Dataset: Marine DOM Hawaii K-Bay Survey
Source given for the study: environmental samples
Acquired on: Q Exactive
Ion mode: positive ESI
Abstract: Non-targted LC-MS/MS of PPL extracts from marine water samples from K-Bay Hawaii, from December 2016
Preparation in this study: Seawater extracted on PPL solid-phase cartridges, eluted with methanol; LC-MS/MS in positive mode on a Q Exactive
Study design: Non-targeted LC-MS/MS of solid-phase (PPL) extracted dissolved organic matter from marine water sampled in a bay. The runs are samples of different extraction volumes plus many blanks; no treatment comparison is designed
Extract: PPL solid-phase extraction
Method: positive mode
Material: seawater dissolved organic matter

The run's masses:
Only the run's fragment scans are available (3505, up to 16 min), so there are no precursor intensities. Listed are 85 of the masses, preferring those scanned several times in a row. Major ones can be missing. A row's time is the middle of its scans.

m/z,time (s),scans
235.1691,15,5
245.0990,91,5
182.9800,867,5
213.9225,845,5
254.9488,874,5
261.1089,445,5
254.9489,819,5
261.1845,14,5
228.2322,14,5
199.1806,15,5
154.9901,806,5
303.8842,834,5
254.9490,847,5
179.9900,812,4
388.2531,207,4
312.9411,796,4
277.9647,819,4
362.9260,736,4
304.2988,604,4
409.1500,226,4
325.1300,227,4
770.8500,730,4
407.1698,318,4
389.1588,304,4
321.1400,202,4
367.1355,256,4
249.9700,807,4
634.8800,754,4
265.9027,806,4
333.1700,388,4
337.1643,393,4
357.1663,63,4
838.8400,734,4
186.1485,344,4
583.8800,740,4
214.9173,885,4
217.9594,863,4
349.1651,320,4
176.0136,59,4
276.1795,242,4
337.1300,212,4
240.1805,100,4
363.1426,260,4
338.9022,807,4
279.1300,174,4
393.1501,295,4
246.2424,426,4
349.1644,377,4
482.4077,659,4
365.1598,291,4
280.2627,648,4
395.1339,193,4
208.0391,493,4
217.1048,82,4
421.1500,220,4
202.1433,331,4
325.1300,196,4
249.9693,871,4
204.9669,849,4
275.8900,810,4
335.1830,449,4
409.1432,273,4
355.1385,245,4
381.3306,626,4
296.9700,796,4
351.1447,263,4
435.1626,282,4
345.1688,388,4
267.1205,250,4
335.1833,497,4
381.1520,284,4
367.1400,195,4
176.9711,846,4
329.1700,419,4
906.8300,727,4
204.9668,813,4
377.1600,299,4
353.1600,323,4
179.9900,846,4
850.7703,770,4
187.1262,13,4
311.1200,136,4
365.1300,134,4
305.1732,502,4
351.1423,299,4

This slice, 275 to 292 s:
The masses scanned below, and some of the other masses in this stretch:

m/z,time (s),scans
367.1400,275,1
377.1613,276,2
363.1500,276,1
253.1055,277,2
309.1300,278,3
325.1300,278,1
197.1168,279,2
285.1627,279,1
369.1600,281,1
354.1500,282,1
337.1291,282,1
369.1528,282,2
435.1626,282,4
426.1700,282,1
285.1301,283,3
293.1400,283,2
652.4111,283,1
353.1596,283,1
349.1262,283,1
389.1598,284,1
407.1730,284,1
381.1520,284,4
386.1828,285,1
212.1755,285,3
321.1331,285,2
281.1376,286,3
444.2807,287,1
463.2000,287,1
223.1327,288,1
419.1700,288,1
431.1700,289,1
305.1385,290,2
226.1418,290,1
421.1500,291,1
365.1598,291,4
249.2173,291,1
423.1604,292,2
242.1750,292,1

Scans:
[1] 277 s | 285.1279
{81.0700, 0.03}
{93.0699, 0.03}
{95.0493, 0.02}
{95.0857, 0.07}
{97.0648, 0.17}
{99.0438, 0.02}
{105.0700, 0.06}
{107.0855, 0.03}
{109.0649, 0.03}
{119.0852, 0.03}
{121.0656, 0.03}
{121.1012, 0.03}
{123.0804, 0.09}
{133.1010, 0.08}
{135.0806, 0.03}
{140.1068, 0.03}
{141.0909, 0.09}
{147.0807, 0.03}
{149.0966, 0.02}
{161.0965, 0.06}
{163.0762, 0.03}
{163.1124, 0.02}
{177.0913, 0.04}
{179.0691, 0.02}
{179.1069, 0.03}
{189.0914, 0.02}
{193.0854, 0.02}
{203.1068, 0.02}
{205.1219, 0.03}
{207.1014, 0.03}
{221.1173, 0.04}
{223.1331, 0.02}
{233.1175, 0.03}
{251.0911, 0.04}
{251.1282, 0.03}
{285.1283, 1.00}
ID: Low-mass fragments fit 163.1124 C11H15O+, 133.1010 C10H13+, 121.1012 C9H13+, 121.0656 C8H9O+, 119.0852 C9H11+, 107.0855 C8H11+, 105.0700 C8H9+, 95.0857 C7H11+, 93.0699 C7H9+, 81.0700 C6H9+.

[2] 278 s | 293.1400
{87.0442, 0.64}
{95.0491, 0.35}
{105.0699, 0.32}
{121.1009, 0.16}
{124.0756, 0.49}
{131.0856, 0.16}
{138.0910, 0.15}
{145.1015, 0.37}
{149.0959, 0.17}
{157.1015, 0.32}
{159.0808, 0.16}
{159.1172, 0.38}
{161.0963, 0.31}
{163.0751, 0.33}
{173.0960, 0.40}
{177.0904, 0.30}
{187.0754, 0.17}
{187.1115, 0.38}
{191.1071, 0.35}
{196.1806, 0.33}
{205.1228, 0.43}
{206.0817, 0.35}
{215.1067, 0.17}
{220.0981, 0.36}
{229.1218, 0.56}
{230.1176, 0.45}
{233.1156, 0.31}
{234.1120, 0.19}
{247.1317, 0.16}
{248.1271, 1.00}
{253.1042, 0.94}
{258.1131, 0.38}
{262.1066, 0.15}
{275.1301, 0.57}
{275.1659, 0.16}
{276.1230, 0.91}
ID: Losses from the precursor: H2O to 275.1301. Low-mass fragments fit 159.1172 C12H15+, 157.1015 C12H13+, 145.1015 C11H13+, 131.0856 C10H11+, 121.1009 C9H13+, 105.0699 C8H9+, 87.0442 C4H7O2+.

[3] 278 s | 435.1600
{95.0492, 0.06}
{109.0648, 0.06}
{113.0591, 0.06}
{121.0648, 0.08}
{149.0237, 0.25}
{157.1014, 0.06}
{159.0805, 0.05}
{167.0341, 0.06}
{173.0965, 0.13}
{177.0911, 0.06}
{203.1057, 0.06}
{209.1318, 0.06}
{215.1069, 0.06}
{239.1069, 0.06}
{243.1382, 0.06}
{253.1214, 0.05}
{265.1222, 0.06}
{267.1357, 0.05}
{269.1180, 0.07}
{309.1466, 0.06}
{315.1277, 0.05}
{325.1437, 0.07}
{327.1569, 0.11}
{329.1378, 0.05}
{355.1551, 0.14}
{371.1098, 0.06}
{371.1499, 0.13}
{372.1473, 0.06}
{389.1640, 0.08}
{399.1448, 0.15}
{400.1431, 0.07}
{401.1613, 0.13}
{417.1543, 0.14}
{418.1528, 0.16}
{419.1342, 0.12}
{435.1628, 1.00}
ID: Low-mass fragments fit 157.1014 C12H13+.

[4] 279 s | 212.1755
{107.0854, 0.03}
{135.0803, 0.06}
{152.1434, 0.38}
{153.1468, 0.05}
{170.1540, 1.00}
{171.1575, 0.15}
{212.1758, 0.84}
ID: Ion formula probably C11H22N3O+. This scan alone may not settle the call. Estimated probability 0.74.
Peaks:
- m/z 152.1434 C10H18N+ loss of CH4N2O
- m/z 170.1540 C10H20NO+ loss of CH2N2
- m/z 212.1758 C11H22N3O+ (precursor)

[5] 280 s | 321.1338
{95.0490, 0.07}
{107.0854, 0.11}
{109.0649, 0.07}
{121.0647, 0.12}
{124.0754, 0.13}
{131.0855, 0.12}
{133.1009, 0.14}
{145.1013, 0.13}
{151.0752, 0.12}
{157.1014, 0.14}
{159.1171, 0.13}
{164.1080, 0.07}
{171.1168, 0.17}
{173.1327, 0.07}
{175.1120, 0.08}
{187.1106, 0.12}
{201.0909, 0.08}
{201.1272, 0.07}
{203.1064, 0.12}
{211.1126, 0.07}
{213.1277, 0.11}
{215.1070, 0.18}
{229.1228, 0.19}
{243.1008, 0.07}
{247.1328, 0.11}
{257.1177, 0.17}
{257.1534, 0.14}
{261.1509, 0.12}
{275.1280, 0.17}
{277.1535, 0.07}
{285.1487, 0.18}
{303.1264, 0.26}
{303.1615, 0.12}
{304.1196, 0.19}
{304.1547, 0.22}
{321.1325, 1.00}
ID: Likely formula C17H20O6 ([M+H]+, ion C17H21O6+). Estimated probability 0.81.
Peaks:
- m/z 95.0490 C6H7O+
- m/z 107.0854 C8H11+
- m/z 109.0649 C7H9O+
- m/z 121.0647 C8H9O+
- m/z 131.0855 C10H11+
- m/z 133.1009 C10H13+
- m/z 145.1013 C11H13+
- m/z 151.0752 C9H11O2+
- m/z 157.1014 C12H13+
- m/z 159.1171 C12H15+
- m/z 171.1168 C13H15+
- m/z 173.1327 C13H17+
- m/z 175.1120 C12H15O+
- m/z 187.1106 C13H15O+
- m/z 201.0909 C13H13O2+
- m/z 201.1272 C14H17O+
- m/z 203.1064 C13H15O2+
- m/z 211.1126 C15H15O+
- m/z 213.1277 C15H17O+
- m/z 215.1070 C14H15O2+
- m/z 229.1228 C15H17O2+ loss of C2H4O4
- m/z 243.1008 C15H15O3+ loss of C2H6O3
- m/z 247.1328 C15H19O3+ loss of C2H2O3
- m/z 257.1177 C16H17O3+ loss of CH2O2 + H2O
- m/z 275.1280 C16H19O4+ loss of CH2O2
- m/z 321.1325 C17H21O6+ (precursor)

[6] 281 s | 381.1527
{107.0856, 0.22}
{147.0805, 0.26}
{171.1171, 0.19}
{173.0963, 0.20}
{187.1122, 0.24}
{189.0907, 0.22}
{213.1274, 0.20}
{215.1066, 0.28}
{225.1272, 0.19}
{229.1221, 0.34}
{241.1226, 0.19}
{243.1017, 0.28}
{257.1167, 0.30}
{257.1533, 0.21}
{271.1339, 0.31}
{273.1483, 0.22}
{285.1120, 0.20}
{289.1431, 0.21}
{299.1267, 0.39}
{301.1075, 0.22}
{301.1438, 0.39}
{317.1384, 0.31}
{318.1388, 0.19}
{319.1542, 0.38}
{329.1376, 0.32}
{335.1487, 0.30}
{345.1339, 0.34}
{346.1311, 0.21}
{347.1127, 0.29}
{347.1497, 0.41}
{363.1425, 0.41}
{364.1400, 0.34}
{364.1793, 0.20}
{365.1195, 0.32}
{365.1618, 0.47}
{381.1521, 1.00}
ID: Ion formula C19H25O8+; adduct and structure open. This ion alone may not settle the call. Estimated probability 0.96.
Peaks:
- m/z 107.0856 C8H11+
- m/z 147.0805 C10H11O+
- m/z 171.1171 C13H15+
- m/z 173.0963 C12H13O+
- m/z 187.1122 C13H15O+
- m/z 189.0907 C12H13O2+
- m/z 213.1274 C15H17O+
- m/z 215.1066 C14H15O2+
- m/z 225.1272 C16H17O+
- m/z 229.1221 C15H17O2+
- m/z 241.1226 C16H17O2+
- m/z 243.1017 C15H15O3+
- m/z 257.1167 C16H17O3+
- m/z 257.1533 C17H21O2+
- m/z 271.1339 C17H19O3+
- m/z 273.1483 C17H21O3+
- m/z 285.1120 C17H17O4+
- m/z 289.1431 C17H21O4+ loss of C2H4O4
- m/z 299.1267 C18H19O4+
- m/z 301.1075 C17H17O5+
- m/z 301.1438 C18H21O4+ loss of CH4O4
- m/z 317.1384 C18H21O5+ loss of CH2O2 + H2O
- m/z 319.1542 C18H23O5+ loss of CH2O3
- m/z 335.1487 C18H23O6+ loss of CH2O2
- m/z 345.1339 C19H21O6+ loss of 2 H2O
- m/z 347.1127 C18H19O7+
- m/z 363.1425 C19H23O7+ loss of H2O
- m/z 381.1521 C19H25O8+ (precursor)

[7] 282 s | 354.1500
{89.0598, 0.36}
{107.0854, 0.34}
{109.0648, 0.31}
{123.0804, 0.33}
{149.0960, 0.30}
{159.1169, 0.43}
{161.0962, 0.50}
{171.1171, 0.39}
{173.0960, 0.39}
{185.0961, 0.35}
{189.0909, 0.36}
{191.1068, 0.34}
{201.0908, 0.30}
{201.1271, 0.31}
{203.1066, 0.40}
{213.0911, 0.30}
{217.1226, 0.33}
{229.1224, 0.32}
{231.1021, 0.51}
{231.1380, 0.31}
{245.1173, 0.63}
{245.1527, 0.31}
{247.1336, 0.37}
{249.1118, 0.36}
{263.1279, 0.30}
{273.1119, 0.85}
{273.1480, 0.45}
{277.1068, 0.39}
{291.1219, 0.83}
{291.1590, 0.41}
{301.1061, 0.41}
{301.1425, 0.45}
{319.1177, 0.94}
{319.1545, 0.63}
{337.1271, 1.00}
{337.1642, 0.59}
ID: Likely calcium adduct ion: CaC12H30N2O5S+. Estimated probability 0.64.

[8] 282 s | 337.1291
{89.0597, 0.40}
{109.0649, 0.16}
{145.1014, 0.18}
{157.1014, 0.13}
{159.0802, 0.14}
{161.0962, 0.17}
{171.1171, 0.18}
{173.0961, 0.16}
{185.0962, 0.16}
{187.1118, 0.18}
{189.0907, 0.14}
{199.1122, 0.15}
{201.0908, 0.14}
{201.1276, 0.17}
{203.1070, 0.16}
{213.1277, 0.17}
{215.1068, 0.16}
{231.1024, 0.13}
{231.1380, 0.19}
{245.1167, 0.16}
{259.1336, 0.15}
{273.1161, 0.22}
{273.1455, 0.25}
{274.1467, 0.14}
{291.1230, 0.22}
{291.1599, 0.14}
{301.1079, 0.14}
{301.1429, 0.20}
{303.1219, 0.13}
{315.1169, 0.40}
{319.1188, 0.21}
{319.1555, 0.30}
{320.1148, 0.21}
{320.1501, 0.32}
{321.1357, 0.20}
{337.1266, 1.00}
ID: Ion formula probably C17H21O7+. This scan alone may not settle the call. Estimated probability 0.73.
Peaks:
- m/z 89.0597 C4H9O2+
- m/z 109.0649 C7H9O+
- m/z 145.1014 C11H13+
- m/z 157.1014 C12H13+
- m/z 159.0802 C11H11O+
- m/z 161.0962 C11H13O+
- m/z 171.1171 C13H15+
- m/z 173.0961 C12H13O+
- m/z 185.0962 C13H13O+
- m/z 187.1118 C13H15O+
- m/z 189.0907 C12H13O2+
- m/z 199.1122 C14H15O+
- m/z 201.0908 C13H13O2+
- m/z 201.1276 C14H17O+
- m/z 203.1070 C13H15O2+
- m/z 213.1277 C15H17O+
- m/z 215.1068 C14H15O2+
- m/z 231.1024 C14H15O3+
- m/z 231.1380 C15H19O2+
- m/z 245.1167 C15H17O3+ loss of C2H4O4
- m/z 259.1336 C16H19O3+ loss of CH2O4
- m/z 291.1230 C16H19O5+ loss of CH2O2
- m/z 301.1079 C17H17O5+ loss of 2 H2O
- m/z 319.1188 C17H19O6+ loss of H2O
- m/z 337.1266 C17H21O7+ (precursor)

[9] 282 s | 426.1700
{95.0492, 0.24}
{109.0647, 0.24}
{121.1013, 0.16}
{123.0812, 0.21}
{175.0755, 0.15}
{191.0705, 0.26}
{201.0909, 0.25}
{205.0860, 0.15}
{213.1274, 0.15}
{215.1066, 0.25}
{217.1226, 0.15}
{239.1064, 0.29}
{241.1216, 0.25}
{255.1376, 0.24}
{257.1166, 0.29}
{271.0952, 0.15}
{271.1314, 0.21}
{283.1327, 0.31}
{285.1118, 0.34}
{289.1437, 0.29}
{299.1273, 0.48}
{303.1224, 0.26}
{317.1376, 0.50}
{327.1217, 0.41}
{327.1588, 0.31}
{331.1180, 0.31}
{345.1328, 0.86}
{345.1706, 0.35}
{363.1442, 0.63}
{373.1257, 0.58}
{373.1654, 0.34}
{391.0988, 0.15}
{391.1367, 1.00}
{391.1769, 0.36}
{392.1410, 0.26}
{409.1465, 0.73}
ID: Low-mass fragments fit 123.0812 C8H11O+, 121.1013 C9H13+.

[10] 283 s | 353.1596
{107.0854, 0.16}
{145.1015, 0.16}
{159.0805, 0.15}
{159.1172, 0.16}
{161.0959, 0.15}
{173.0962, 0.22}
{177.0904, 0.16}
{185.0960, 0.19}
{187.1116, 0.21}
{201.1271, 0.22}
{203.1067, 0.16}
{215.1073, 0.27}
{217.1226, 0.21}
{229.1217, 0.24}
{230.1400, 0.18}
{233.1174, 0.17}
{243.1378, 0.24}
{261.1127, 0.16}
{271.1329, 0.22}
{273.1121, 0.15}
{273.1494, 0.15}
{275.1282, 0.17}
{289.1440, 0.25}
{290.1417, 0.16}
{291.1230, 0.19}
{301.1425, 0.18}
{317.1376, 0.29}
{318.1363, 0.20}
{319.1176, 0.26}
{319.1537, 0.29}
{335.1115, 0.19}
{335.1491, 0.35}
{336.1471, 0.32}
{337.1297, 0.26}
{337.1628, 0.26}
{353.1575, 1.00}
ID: Likely formula C18H24O7 ([M+H]+, ion C18H25O7+). Estimated probability 0.79.
Peaks:
- m/z 107.0854 C8H11+
- m/z 145.1015 C11H13+
- m/z 159.0805 C11H11O+
- m/z 159.1172 C12H15+
- m/z 161.0959 C11H13O+
- m/z 173.0962 C12H13O+
- m/z 177.0904 C11H13O2+
- m/z 185.0960 C13H13O+
- m/z 187.1116 C13H15O+
- m/z 201.1271 C14H17O+
- m/z 203.1067 C13H15O2+
- m/z 215.1073 C14H15O2+
- m/z 217.1226 C14H17O2+
- m/z 229.1217 C15H17O2+
- m/z 233.1174 C14H17O3+
- m/z 243.1378 C16H19O2+
- m/z 261.1127 C15H17O4+ loss of C3H8O3
- m/z 271.1329 C17H19O3+
- m/z 273.1121 C16H17O4+
- m/z 273.1494 C17H21O3+ loss of CH4O4
- m/z 275.1282 C16H19O4+ loss of C2H6O3
- m/z 289.1440 C17H21O4+ loss of CH2O2 + H2O
- m/z 291.1230 C16H19O5+ loss of C2H6O2
- m/z 317.1376 C18H21O5+ loss of 2 H2O
- m/z 319.1176 C17H19O6+
- m/z 335.1491 C18H23O6+ loss of H2O
- m/z 337.1297 C17H21O7+ loss of CH4
- m/z 353.1575 C18H25O7+ (precursor)

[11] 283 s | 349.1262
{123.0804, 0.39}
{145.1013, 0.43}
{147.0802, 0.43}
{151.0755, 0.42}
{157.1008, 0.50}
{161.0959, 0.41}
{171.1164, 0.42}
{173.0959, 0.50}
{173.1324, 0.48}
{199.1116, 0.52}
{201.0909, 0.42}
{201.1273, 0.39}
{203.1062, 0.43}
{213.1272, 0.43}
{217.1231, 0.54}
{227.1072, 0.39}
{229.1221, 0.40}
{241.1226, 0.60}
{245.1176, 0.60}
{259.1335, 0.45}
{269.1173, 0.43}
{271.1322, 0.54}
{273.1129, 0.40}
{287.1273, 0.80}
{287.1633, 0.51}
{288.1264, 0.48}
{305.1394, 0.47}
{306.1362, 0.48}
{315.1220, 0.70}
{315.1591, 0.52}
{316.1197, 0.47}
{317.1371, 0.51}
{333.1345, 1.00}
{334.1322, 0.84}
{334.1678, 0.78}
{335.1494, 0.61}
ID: Ion formula probably C16H22NaO7+. This ion alone may not settle the call. Estimated probability 0.89.
Peaks:
- m/z 123.0804 C8H11O+
- m/z 145.1013 C11H13+
- m/z 147.0802 C10H11O+
- m/z 151.0755 C9H11O2+
- m/z 157.1008 C12H13+
- m/z 161.0959 C11H13O+
- m/z 171.1164 C13H15+
- m/z 173.0959 C12H13O+
- m/z 173.1324 C13H17+
- m/z 199.1116 C14H15O+
- m/z 201.0909 C13H13O2+
- m/z 201.1273 C14H17O+
- m/z 203.1062 C13H15O2+
- m/z 213.1272 C15H17O+
- m/z 217.1231 C14H17O2+
- m/z 227.1072 C15H15O2+
- m/z 229.1221 C15H17O2+
- m/z 245.1176 C15H17O3+
- m/z 271.1322 C15H20NaO3+ loss of CH2O4
- m/z 273.1129 C16H17O4+
- m/z 287.1273 C15H20NaO4+ loss of CH2O3

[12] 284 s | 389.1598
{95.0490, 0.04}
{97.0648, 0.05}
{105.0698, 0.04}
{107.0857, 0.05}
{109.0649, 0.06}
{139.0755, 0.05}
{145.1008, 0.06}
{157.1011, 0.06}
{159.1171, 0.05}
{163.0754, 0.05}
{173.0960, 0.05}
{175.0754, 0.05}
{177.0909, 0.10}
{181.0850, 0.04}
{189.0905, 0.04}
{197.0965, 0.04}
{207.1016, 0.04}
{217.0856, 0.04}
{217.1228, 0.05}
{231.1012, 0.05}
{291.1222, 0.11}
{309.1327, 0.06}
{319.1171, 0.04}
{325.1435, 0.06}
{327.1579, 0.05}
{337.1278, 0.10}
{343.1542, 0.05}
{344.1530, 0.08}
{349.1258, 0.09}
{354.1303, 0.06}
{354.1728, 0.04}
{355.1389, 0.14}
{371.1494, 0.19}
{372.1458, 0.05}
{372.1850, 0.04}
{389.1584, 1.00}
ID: Likely formula C21H24O7 ([M+H]+, ion C21H25O7+). Estimated probability 0.78.
Peaks:
- m/z 95.0490 C6H7O+
- m/z 97.0648 C6H9O+
- m/z 105.0698 C8H9+
- m/z 107.0857 C8H11+
- m/z 109.0649 C7H9O+
- m/z 139.0755 C8H11O2+
- m/z 145.1008 C11H13+
- m/z 157.1011 C12H13+
- m/z 159.1171 C12H15+
- m/z 163.0754 C10H11O2+
- m/z 173.0960 C12H13O+
- m/z 175.0754 C11H11O2+
- m/z 177.0909 C11H13O2+
- m/z 181.0850 C10H13O3+
- m/z 189.0905 C12H13O2+
- m/z 197.0965 C14H13O+
- m/z 207.1016 C12H15O3+
- m/z 217.0856 C13H13O3+
- m/z 217.1228 C14H17O2+
- m/z 231.1012 C14H15O3+
- m/z 291.1222 C16H19O5+ loss of C5H6O2
- m/z 309.1327 C16H21O6+ loss of C5H4O
- m/z 319.1171 C17H19O6+ loss of C4H6O
- m/z 325.1435 C20H21O4+ loss of CH2O2 + H2O
- m/z 327.1579 C20H23O4+ loss of CH2O3
- m/z 337.1278 C17H21O7+ loss of C4H4
- m/z 343.1542 C20H23O5+ loss of CH2O2
- m/z 349.1258 C18H21O7+ loss of C3H4
- m/z 371.1494 C21H23O6+ loss of H2O
- m/z 389.1584 C21H25O7+ (precursor)

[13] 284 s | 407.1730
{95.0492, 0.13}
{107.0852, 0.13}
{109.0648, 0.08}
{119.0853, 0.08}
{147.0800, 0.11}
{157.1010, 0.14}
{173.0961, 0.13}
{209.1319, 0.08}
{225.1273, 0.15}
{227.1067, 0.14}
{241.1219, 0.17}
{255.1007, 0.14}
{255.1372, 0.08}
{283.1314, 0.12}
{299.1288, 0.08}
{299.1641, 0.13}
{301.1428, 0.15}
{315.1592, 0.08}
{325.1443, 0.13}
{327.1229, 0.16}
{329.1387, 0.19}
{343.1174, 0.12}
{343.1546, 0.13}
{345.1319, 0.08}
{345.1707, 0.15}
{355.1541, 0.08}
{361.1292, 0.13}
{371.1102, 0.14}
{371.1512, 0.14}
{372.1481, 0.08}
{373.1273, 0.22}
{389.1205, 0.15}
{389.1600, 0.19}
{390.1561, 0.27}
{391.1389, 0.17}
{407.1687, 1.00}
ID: Ion formula probably C21H27O8+. This scan alone may not settle the call. Estimated probability 0.63.
Peaks:
- m/z 95.0492 C6H7O+
- m/z 107.0852 C8H11+
- m/z 109.0648 C7H9O+
- m/z 119.0853 C9H11+
- m/z 147.0800 C10H11O+
- m/z 157.1010 C12H13+
- m/z 173.0961 C12H13O+
- m/z 209.1319 C16H17+
- m/z 225.1273 C16H17O+
- m/z 227.1067 C15H15O2+
- m/z 241.1219 C16H17O2+
- m/z 255.1007 C16H15O3+
- m/z 255.1372 C17H19O2+
- m/z 283.1314 C18H19O3+
- m/z 299.1288 C18H19O4+
- m/z 299.1641 C19H23O3+
- m/z 301.1428 C18H21O4+
- m/z 315.1592 C19H23O4+ loss of C2H4O4
- m/z 325.1443 C20H21O4+
- m/z 327.1229 C19H19O5+
- m/z 329.1387 C19H21O5+ loss of C2H6O3
- m/z 343.1174 C19H19O6+
- m/z 343.1546 C20H23O5+ loss of CH2O2 + H2O
- m/z 345.1319 C19H21O6+ loss of C2H6O2
- m/z 345.1707 C20H25O5+ loss of CH2O3
- m/z 361.1292 C19H21O7+ loss of C2H6O
- m/z 371.1512 C21H23O6+ loss of 2 H2O
- m/z 373.1273 C20H21O7+
- m/z 389.1600 C21H25O7+ loss of H2O
- m/z 391.1389 C20H23O8+ loss of CH4
- m/z 407.1687 C21H27O8+ (precursor)

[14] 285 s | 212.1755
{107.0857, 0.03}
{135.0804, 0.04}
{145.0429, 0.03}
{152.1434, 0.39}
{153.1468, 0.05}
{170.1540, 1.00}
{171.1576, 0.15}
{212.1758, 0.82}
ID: Ion formula probably C11H22N3O+. This scan alone may not settle the call. Estimated probability 0.74.
Peaks:
- m/z 152.1434 C10H18N+ loss of CH4N2O
- m/z 170.1540 C10H20NO+ loss of CH2N2
- m/z 212.1758 C11H22N3O+ (precursor)

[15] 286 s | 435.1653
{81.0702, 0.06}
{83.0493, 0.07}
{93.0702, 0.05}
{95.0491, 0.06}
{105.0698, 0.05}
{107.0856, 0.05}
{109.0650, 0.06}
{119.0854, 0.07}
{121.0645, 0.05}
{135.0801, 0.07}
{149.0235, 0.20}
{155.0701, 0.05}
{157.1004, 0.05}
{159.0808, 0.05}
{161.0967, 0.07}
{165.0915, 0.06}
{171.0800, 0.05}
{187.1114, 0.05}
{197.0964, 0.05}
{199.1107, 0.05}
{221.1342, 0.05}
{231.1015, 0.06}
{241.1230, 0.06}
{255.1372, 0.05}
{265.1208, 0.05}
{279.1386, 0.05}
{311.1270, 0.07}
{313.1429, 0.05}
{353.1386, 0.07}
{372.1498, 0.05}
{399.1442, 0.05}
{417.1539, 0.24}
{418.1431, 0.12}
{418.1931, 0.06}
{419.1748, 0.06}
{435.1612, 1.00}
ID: Losses from the precursor: H2O to 417.1539, 2 H2O to 399.1442. Low-mass fragments fit 119.0854 C9H11+, 107.0856 C8H11+, 105.0698 C8H9+, 93.0702 C7H9+, 81.0702 C6H9+.

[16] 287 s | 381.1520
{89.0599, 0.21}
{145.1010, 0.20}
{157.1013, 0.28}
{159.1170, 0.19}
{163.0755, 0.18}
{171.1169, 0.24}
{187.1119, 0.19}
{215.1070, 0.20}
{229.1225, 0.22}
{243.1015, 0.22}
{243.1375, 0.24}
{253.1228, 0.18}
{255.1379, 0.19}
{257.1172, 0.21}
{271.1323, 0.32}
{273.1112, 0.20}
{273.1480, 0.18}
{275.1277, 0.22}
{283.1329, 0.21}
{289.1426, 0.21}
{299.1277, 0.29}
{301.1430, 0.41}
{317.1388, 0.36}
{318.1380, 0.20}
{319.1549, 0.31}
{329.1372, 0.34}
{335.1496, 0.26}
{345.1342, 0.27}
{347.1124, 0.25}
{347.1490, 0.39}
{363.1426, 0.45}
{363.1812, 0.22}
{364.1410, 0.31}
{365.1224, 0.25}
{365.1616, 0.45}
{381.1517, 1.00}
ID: Ion formula probably C19H25O8+. This ion alone may not settle the call. Estimated probability 0.82.
Peaks:
- m/z 89.0599 C4H9O2+
- m/z 145.1010 C11H13+
- m/z 157.1013 C12H13+
- m/z 159.1170 C12H15+
- m/z 163.0755 C10H11O2+
- m/z 171.1169 C13H15+
- m/z 187.1119 C13H15O+
- m/z 215.1070 C14H15O2+
- m/z 229.1225 C15H17O2+
- m/z 243.1015 C15H15O3+
- m/z 243.1375 C16H19O2+
- m/z 253.1228 C17H17O2+
- m/z 255.1379 C17H19O2+
- m/z 257.1172 C16H17O3+
- m/z 271.1323 C17H19O3+
- m/z 273.1112 C16H17O4+
- m/z 273.1480 C17H21O3+
- m/z 275.1277 C16H19O4+
- m/z 283.1329 C18H19O3+
- m/z 289.1426 C17H21O4+ loss of C2H4O4
- m/z 299.1277 C18H19O4+
- m/z 301.1430 C18H21O4+ loss of CH4O4
- m/z 317.1388 C18H21O5+ loss of CH2O2 + H2O
- m/z 319.1549 C18H23O5+ loss of CH2O3
- m/z 335.1496 C18H23O6+ loss of CH2O2
- m/z 345.1342 C19H21O6+ loss of 2 H2O
- m/z 347.1124 C18H19O7+
- m/z 363.1426 C19H23O7+ loss of H2O
- m/z 365.1224 C18H21O8+ loss of CH4
- m/z 381.1517 C19H25O8+ (precursor)

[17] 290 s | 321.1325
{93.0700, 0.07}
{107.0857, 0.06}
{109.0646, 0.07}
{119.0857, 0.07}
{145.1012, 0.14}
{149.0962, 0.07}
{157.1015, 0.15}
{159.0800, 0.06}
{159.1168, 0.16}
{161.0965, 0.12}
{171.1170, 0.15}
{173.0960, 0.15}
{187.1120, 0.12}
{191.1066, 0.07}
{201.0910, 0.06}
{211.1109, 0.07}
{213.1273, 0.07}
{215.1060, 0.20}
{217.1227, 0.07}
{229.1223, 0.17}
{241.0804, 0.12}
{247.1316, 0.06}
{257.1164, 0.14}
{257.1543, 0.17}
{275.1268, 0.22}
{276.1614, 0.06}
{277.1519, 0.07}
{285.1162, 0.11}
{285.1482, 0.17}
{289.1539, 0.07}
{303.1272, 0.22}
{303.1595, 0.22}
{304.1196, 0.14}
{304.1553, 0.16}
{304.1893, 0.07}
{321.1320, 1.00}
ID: Likely formula C17H20O6 ([M+H]+, ion C17H21O6+). Estimated probability 0.83.
Peaks:
- m/z 93.0700 C7H9+
- m/z 107.0857 C8H11+
- m/z 109.0646 C7H9O+
- m/z 119.0857 C9H11+
- m/z 145.1012 C11H13+
- m/z 149.0962 C10H13O+
- m/z 157.1015 C12H13+
- m/z 159.0800 C11H11O+
- m/z 159.1168 C12H15+
- m/z 161.0965 C11H13O+
- m/z 171.1170 C13H15+
- m/z 173.0960 C12H13O+
- m/z 187.1120 C13H15O+
- m/z 191.1066 C12H15O2+
- m/z 201.0910 C13H13O2+
- m/z 211.1109 C15H15O+
- m/z 213.1273 C15H17O+
- m/z 215.1060 C14H15O2+
- m/z 217.1227 C14H17O2+
- m/z 229.1223 C15H17O2+ loss of C2H4O4
- m/z 247.1316 C15H19O3+ loss of C2H2O3
- m/z 257.1164 C16H17O3+ loss of CH2O2 + H2O
- m/z 275.1268 C16H19O4+ loss of CH2O2
- m/z 321.1320 C17H21O6+ (precursor)

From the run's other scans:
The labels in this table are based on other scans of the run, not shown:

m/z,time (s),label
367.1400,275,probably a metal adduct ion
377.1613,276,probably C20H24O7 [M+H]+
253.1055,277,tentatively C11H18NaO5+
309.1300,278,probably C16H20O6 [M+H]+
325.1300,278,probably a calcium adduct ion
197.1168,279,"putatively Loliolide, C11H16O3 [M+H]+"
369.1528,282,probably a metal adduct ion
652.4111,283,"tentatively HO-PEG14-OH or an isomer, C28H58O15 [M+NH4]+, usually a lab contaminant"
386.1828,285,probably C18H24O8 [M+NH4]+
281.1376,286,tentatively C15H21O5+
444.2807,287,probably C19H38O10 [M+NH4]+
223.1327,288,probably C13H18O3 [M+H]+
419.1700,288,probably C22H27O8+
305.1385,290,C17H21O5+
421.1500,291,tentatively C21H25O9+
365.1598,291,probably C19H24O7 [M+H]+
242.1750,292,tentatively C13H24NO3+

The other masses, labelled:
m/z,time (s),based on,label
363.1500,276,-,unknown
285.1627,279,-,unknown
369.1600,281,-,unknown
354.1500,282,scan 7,probably a calcium adduct ion
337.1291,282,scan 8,tentatively C17H21O7+
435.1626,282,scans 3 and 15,unknown
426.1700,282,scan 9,unknown
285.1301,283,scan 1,unknown
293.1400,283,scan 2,unknown
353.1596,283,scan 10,probably C18H24O7 [M+H]+
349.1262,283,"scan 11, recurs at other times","tentatively C16H22NaO7+ (perhaps background, or a peak's tail)"
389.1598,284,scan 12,probably C21H24O7 [M+H]+
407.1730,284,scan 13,tentatively C21H27O8+
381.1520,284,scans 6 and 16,probably C19H25O8+
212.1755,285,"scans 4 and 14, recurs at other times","tentatively C11H22N3O+ (perhaps background, or a peak's tail)"
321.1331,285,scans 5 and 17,probably C17H20O6 [M+H]+
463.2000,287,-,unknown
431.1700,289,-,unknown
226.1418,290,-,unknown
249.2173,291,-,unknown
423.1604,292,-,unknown